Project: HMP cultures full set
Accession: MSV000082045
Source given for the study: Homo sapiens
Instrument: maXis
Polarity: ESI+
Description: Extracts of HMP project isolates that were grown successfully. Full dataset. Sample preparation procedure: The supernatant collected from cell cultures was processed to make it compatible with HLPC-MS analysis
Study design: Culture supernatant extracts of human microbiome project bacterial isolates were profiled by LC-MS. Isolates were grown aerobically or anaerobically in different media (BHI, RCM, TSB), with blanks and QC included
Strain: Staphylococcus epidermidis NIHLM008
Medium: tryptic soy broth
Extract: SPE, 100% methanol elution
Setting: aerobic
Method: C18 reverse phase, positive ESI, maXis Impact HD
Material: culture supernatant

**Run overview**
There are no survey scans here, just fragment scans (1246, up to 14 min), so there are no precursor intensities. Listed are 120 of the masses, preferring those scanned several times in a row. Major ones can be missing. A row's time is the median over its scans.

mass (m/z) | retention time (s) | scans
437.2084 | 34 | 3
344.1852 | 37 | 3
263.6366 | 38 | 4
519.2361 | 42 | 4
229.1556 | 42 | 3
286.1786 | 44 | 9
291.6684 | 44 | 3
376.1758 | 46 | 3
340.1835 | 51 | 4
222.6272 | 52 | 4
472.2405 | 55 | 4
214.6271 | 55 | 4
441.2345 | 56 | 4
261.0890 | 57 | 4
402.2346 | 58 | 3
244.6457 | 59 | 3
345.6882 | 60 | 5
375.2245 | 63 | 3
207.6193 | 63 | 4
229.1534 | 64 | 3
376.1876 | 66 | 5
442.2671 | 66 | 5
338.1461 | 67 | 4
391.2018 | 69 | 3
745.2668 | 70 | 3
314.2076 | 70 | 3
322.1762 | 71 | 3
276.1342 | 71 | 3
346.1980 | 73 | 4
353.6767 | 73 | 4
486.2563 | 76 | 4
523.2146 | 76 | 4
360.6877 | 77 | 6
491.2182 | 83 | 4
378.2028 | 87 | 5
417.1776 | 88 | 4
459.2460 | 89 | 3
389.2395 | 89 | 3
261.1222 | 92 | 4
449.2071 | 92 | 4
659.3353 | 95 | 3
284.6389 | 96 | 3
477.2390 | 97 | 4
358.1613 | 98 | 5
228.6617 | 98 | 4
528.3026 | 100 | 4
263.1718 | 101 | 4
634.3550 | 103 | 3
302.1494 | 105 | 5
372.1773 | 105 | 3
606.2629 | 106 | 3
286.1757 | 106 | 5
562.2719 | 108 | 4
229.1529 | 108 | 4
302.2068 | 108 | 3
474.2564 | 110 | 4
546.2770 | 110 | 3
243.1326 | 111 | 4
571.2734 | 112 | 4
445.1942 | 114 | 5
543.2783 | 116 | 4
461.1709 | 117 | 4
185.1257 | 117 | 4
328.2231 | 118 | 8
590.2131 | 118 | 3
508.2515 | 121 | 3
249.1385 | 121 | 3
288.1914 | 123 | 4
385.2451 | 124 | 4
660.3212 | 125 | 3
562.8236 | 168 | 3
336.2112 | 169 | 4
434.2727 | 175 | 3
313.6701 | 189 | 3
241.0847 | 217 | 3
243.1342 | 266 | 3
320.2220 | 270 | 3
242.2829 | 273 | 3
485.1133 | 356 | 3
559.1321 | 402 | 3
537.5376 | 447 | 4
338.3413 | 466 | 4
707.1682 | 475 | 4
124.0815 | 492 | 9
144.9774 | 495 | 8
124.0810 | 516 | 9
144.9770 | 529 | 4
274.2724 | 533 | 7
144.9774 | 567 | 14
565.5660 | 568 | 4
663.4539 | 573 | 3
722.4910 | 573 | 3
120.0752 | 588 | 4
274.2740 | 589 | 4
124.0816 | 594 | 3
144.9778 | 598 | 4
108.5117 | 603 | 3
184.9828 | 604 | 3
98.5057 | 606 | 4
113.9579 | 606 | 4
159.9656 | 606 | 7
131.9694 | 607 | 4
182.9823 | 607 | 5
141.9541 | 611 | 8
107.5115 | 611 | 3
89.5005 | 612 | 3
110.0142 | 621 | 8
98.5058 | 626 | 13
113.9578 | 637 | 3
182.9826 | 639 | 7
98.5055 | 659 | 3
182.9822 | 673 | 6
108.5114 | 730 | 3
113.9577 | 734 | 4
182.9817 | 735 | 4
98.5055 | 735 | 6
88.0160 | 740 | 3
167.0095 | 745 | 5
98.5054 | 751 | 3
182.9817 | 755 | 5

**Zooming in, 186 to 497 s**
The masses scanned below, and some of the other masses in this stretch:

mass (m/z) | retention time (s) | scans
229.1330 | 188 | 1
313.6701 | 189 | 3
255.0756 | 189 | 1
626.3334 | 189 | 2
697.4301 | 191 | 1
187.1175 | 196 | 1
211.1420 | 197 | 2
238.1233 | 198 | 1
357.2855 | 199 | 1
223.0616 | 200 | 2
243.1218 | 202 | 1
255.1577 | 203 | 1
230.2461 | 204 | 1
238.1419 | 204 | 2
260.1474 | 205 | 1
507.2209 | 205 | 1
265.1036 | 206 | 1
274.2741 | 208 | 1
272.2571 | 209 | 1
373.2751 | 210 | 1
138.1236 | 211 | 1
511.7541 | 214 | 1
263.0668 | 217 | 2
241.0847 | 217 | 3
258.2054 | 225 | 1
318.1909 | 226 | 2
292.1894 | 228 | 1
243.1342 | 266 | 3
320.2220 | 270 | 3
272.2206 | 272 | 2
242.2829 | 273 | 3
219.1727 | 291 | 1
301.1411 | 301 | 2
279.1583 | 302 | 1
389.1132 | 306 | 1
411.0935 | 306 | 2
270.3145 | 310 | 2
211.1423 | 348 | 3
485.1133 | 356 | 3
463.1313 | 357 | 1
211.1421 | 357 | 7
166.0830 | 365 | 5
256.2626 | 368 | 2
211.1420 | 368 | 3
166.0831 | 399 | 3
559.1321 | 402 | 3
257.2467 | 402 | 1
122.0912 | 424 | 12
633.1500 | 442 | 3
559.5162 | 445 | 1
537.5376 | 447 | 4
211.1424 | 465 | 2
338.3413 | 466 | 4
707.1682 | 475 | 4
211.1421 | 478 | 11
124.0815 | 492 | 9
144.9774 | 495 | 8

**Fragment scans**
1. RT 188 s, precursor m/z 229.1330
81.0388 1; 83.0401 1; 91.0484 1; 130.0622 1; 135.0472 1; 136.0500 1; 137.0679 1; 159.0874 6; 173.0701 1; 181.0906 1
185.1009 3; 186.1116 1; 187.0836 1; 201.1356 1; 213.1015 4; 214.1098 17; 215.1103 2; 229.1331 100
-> [M+H]+ of C14H16N2O; best candidate, uncertain: Aureusimine B, CC(C)c1ncc(Cc2ccccc2)[nH]c1=O. This scan alone may not settle the call. (p = 0.67).
Possible structures for C14H16N2O [M+H]+ (probability): Aureusimine B, CC(C)c1ncc(Cc2ccccc2)[nH]c1=O (67%); not listed (33%)
Peaks: m/z 229.1331 C14H17N2O+ (precursor); m/z 214.1098 C13H14N2O+•; m/z 213.1015 C13H13N2O+ (loss of CH4); m/z 173.0701 C10H9N2O+ (loss of C4H8)

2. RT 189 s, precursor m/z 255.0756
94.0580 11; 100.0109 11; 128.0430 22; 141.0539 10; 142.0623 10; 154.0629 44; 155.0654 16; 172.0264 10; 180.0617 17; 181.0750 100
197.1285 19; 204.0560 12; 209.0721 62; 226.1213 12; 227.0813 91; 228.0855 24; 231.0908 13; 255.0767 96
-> The ion is C14H11N2O3+. This scan alone may not settle the call.

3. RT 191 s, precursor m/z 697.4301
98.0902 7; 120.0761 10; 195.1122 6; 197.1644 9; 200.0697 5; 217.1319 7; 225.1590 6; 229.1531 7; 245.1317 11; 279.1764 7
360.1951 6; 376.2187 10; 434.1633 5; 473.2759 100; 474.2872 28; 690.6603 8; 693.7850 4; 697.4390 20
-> Likely formula C37H56N6O7 ([M+H]+, ion C37H57N6O7+). This scan alone may not settle the call. (p = 0.87).
Peaks: m/z 434.1633 C19H24N5O7+; m/z 376.2187 C15H30N5O6+; m/z 360.1951 C24H26NO2+; m/z 279.1764 C9H23N6O4+; m/z 245.1317 C19H17+; m/z 229.1531 C11H21N2O3+; m/z 225.1590 C12H21N2O2+; m/z 217.1319 C13H17N2O+; m/z 200.0697 C12H10NO2+; m/z 197.1644 C11H21N2O+; m/z 195.1122 C10H15N2O2+; m/z 120.0761 C3H10N3O2+

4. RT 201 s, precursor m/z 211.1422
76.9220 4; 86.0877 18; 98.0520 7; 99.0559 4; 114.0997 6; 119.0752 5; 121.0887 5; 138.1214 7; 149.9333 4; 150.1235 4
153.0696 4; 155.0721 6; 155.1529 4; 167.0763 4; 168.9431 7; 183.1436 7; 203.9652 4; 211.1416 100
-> By mass alone: 155.1529 C9H19N2+.

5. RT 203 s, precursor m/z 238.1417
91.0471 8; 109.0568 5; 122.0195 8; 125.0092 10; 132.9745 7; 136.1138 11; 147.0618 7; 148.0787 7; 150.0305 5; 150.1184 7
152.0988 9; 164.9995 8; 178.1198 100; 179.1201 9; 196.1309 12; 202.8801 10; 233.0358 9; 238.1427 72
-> The ion is C13H20NO3+. This scan alone may not settle the call. Much of the strong signal is not assigned to this ion.

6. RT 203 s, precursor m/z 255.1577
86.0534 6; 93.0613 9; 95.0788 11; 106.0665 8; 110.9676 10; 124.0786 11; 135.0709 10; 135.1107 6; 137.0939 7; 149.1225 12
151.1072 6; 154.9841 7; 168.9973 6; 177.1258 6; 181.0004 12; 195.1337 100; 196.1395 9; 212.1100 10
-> Ion formula probably C14H23O4+. This scan alone may not settle the call. Much of the strong signal is not assigned to this ion.

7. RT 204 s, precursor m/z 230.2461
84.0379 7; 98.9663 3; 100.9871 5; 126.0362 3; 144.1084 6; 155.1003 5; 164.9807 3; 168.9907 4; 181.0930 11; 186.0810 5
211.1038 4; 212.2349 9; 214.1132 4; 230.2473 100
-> Ion formula probably C14H32NO+. This scan alone may not settle the call.

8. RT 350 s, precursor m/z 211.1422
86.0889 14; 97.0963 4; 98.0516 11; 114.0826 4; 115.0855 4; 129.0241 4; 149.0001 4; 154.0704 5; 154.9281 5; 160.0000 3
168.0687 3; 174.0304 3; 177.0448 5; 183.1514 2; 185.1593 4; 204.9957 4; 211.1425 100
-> The ion is C11H19N2O2+. This scan alone may not settle the call.

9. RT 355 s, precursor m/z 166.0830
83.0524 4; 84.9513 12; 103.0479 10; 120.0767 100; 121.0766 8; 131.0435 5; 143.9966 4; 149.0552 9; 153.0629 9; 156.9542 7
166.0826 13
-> Tentative formulas, best first: C4H12N3O4+ 0.51. The first would be C4H11N3O4 as [M+H]+. Under C4H12N3O4+: peaks explained: 149.0552 C4H9N2O4+, 131.0435 C4H7N2O3+, 120.0767 C3H10N3O2+. Precursor loses CH2O2 to 120.0767.

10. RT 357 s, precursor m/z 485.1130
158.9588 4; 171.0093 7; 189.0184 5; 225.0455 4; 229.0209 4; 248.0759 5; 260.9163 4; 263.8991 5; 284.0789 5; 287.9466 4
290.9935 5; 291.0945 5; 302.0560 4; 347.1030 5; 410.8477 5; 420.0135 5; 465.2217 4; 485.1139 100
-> Ion formula probably C23H21F3N2NaO3S+. Another ion of the same compound would help confirm this. (p = 0.72)

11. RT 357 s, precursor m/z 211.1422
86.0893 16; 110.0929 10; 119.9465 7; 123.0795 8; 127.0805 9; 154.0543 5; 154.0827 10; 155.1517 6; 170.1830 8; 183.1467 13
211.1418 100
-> Ion formula probably C11H19N2O2+. This scan alone may not settle the call.

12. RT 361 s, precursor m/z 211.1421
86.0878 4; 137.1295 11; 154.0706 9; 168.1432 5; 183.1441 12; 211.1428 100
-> The ion is C11H19N2O2+. This scan alone may not settle the call.

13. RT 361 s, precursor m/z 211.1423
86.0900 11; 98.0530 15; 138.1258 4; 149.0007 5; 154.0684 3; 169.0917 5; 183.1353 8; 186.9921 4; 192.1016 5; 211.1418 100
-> Ion formula probably C11H19N2O2+. This scan alone may not settle the call.

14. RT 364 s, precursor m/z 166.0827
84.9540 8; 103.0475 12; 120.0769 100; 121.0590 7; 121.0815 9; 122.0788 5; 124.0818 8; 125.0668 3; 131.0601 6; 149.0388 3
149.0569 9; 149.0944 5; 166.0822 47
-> Tentative formulas, best first: C4H12N3O4+ 0.26. Precursor loses CH2O2 to 120.0769.

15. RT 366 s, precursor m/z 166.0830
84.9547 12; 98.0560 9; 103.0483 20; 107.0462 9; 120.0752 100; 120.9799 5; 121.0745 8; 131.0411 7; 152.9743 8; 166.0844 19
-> Tentative formulas, best first: C4H12N3O4+ 0.15.

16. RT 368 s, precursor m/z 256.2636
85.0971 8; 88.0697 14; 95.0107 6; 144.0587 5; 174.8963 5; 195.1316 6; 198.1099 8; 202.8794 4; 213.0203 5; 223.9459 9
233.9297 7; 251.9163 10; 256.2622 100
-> Ion formula probably C16H34NO+. This scan alone may not settle the call.

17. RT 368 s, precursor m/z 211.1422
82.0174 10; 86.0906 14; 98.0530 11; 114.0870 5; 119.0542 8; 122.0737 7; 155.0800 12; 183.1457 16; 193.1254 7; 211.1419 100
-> Ion formula probably C11H19N2O2+. This scan alone may not settle the call.

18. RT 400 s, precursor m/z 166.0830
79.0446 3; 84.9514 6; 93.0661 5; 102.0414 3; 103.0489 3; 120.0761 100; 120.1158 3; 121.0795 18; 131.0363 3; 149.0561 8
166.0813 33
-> Tentative formulas, best first: C4H12N3O4+ 0.74. The first would be C4H11N3O4 as [M+H]+. Under C4H12N3O4+: peaks explained: 149.0561 C4H9N2O4+, 120.0761 C3H10N3O2+, 93.0661 C2H9N2O2+.

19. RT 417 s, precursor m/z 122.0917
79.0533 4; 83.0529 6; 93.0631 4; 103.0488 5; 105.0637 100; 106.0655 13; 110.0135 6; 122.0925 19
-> Ion formula probably C3H12N3O2+. This scan alone may not settle the call.

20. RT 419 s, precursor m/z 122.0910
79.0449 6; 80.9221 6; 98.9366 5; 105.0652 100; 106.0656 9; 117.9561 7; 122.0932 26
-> Precursor loses NH3 to 105.0652. By mass alone: 105.0652 C3H9N2O2+.

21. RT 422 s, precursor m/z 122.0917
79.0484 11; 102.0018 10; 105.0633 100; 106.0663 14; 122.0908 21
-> Ion formula probably C3H12N3O2+. This scan alone may not settle the call.

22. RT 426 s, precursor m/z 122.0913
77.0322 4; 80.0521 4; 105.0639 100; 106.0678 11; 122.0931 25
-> Ion formula probably C3H12N3O2+. This scan alone may not settle the call.

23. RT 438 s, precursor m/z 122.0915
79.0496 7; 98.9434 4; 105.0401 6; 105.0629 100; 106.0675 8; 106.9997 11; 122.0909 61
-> Ion formula probably C3H12N3O2+. This scan alone may not settle the call.

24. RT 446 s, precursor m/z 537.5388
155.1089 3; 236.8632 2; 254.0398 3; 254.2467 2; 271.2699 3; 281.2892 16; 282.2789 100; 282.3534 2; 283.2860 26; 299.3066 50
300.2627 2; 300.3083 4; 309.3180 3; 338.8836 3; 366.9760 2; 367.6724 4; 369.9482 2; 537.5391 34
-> Tentative formulas, best first: C34H69N2O2+ 0.13.

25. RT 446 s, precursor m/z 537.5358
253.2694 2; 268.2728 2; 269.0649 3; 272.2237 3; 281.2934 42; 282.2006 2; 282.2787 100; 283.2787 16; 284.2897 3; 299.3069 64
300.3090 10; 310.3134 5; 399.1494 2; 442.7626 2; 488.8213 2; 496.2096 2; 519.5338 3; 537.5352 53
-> Tentatively N-[2-(hexadecanoylamino)ethyl]hexadecanamide, CCCCCCCCCCCCCCCC(=O)NCCNC(=O)CCCCCCCCCCCCCCC or a related isomer (C34H68N2O2, [M+H]+). (p = 0.66).
Peaks: m/z 537.5352 C34H69N2O2+ (precursor); m/z 299.3069 C18H39N2O+; m/z 282.2787 C18H36NO+; m/z 281.2934 C18H37N2+

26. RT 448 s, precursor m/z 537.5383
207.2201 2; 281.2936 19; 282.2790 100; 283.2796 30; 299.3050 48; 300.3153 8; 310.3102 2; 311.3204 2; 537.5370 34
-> Likely formula C34H68N2O2 ([M+H]+, ion C34H69N2O2+). This scan alone may not settle the call. (p = 0.80).
Possible structures for C34H68N2O2 [M+H]+ (probability): N-[2-(hexadecanoylamino)ethyl]hexadecanamide, CCCCCCCCCCCCCCCC(=O)NCCNC(=O)CCCCCCCCCCCCCCC (46%); not listed (54%)
Peaks: m/z 537.5370 C34H69N2O2+ (precursor); m/z 299.3050 C18H39N2O+; m/z 282.2790 C18H36NO+; m/z 281.2936 C18H37N2+

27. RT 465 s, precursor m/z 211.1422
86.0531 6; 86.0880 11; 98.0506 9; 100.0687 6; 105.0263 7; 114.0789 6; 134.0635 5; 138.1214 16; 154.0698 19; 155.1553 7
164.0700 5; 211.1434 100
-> The ion is C11H19N2O2+. This scan alone may not settle the call.

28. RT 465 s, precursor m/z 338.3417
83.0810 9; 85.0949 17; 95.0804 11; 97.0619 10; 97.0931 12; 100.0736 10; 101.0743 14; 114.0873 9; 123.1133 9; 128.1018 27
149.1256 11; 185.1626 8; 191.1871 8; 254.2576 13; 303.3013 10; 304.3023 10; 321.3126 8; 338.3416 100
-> Ion formula probably C22H44NO+.

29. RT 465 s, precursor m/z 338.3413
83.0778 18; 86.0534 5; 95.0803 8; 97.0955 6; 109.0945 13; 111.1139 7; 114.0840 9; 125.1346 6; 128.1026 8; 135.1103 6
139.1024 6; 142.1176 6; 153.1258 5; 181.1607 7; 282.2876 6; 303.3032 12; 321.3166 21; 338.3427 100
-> Likely formula C22H43NO ([M+H]+, ion C22H44NO+).

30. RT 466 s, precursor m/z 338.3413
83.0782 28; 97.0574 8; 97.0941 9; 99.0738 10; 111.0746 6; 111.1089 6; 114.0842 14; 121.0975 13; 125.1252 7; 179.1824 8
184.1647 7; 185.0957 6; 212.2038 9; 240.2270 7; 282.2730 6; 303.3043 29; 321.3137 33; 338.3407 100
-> Ion formula probably C22H44NO+.

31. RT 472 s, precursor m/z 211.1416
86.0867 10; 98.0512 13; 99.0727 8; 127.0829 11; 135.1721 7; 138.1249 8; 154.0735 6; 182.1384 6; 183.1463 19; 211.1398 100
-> Ion formula probably C9H20N2NaO2+.

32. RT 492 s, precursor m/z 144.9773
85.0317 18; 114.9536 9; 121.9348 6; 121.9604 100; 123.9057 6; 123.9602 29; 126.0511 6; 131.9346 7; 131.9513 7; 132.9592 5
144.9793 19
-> Likely inorganic or metal-containing ion. This scan alone may not settle the call. (p = 0.68)

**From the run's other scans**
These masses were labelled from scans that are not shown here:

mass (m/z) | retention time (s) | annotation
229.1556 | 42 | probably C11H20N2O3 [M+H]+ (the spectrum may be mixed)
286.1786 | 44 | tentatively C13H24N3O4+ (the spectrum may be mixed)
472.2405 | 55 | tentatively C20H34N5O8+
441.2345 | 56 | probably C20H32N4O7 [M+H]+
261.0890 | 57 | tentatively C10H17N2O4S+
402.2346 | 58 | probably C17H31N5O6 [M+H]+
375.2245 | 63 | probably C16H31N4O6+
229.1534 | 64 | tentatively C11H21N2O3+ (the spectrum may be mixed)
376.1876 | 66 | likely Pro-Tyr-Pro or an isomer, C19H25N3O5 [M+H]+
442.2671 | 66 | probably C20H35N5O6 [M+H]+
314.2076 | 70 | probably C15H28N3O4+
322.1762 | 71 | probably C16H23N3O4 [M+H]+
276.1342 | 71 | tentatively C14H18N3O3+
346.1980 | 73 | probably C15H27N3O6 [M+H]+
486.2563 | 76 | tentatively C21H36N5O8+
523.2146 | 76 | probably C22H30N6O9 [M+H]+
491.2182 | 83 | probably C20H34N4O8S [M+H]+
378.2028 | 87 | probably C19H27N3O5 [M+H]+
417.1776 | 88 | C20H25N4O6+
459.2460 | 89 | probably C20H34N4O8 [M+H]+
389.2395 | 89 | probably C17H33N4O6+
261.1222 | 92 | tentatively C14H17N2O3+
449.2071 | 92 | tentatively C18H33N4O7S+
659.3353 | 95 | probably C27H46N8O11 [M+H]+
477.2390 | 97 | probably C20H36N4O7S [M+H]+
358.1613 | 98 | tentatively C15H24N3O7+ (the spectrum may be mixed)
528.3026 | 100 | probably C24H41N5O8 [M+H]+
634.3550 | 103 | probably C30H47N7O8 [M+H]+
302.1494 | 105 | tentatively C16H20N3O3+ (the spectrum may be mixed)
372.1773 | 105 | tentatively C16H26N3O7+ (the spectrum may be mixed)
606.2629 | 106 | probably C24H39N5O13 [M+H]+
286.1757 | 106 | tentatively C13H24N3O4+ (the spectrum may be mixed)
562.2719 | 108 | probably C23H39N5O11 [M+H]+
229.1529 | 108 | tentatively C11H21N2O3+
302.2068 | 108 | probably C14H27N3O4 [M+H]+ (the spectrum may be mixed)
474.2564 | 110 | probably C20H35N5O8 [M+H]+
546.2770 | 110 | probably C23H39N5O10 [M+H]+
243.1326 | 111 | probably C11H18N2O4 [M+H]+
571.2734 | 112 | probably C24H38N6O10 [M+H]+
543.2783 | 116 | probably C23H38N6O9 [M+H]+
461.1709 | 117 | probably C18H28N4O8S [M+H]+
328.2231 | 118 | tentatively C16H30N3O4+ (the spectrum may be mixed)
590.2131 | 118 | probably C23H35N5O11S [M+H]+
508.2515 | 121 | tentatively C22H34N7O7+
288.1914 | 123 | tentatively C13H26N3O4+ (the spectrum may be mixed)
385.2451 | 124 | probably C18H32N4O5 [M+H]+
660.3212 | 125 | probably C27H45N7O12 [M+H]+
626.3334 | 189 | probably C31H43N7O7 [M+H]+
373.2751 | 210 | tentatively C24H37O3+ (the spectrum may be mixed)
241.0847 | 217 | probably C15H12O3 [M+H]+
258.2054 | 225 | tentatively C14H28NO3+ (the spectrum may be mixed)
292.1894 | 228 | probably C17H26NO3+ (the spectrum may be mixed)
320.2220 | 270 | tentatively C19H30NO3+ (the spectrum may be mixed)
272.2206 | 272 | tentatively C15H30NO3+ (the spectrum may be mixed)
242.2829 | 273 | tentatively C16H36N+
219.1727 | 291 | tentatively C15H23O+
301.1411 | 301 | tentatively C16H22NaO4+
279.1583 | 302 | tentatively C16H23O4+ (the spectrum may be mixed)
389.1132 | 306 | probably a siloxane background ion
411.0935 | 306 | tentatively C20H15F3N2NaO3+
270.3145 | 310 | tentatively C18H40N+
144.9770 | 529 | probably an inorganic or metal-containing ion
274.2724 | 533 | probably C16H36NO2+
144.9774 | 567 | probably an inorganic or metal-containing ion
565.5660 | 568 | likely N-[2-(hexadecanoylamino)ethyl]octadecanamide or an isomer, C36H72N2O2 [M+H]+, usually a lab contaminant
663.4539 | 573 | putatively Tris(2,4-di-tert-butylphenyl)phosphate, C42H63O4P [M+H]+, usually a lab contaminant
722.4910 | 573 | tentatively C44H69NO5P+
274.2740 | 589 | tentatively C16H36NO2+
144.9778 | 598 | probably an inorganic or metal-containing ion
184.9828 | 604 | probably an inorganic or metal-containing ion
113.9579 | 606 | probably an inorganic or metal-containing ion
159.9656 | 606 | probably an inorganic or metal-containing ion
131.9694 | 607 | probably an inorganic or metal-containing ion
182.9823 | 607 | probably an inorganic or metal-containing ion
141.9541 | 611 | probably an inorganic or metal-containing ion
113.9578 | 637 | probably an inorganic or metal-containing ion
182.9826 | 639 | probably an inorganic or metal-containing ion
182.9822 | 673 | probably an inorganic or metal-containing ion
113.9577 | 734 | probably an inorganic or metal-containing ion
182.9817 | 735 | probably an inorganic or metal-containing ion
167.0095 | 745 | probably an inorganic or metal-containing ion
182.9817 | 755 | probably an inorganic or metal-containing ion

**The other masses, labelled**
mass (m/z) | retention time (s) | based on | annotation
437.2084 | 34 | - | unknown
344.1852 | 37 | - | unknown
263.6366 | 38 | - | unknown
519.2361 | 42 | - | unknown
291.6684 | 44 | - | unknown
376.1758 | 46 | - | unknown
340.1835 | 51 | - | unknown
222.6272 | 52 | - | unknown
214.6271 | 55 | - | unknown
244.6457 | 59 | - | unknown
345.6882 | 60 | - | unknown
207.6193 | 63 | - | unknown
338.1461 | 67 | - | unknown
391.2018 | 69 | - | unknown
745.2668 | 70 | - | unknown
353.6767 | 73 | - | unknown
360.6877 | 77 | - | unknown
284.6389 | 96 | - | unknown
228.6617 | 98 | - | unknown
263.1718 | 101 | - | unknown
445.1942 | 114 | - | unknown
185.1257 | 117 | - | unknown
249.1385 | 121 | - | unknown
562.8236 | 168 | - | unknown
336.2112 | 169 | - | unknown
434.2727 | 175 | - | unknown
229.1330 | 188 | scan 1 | tentatively Aureusimine B, C14H16N2O [M+H]+
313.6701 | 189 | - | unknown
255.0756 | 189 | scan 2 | probably C14H11N2O3+
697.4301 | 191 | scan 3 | probably C37H56N6O7 [M+H]+
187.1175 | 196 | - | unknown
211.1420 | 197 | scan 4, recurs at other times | unknown (perhaps background, or a peak's tail)
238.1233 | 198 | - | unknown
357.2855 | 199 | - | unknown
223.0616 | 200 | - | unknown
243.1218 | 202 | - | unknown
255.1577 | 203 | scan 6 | tentatively C14H23O4+ (the spectrum may be mixed)
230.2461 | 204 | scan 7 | tentatively C14H32NO+
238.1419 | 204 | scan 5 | probably C13H20NO3+ (the spectrum may be mixed)
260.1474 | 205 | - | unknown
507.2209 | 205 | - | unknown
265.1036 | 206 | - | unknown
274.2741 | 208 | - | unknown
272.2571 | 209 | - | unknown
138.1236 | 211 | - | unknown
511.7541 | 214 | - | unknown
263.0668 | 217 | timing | probably [M+Na]+ of the molecule that gives 241.0847 (C15H12O3)
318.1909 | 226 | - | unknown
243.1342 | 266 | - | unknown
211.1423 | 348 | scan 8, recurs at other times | probably C11H19N2O2+ (perhaps background, or a peak's tail)
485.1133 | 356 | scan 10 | tentatively C23H21F3N2NaO3S+
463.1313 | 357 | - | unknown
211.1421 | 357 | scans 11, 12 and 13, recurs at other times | tentatively C11H19N2O2+ (perhaps background, or a peak's tail)
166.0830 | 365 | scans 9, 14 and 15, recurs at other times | unknown (perhaps background, or a peak's tail)
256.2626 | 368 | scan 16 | tentatively C16H34NO+
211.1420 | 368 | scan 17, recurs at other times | tentatively C11H19N2O2+ (perhaps background, or a peak's tail)
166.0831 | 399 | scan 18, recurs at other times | unknown (perhaps background, or a peak's tail)
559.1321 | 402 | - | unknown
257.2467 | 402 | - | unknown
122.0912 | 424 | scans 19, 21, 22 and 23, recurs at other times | tentatively C3H12N3O2+ (perhaps background, or a peak's tail)
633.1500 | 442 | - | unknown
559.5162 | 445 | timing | probably [M+Na]+ of the molecule that gives 537.5376 (tentatively N-[2-(hexadecanoylamino)ethyl]hexadecanamide or an isomer), usually a lab contaminant
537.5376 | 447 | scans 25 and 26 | tentatively N-[2-(hexadecanoylamino)ethyl]hexadecanamide or an isomer, C34H68N2O2 [M+H]+, usually a lab contaminant
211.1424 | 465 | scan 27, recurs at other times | probably C11H19N2O2+ (perhaps background, or a peak's tail)
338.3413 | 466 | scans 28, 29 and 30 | probably C22H43NO [M+H]+
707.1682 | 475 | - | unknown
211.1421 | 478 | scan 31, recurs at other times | tentatively C9H20N2NaO2+ (perhaps background, or a peak's tail)
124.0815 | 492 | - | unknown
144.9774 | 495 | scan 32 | probably an inorganic or metal-containing ion
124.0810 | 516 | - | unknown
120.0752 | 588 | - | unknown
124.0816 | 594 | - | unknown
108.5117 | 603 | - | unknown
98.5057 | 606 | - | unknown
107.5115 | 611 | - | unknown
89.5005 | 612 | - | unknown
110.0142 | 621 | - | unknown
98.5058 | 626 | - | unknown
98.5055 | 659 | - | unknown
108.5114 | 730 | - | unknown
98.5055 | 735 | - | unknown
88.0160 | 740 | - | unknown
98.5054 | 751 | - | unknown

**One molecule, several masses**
- At 217 s, 2 masses probably come from one molecule, C15H12O3: 241.0847 [M+H]+ and 263.0668 [M+Na]+.
- At 447 s, 2 masses probably come from one molecule, tentatively N-[2-(hexadecanoylamino)ethyl]hexadecanamide or an isomer (C34H68N2O2), usually a lab contaminant: 537.5376 [M+H]+ and 559.5162 [M+Na]+.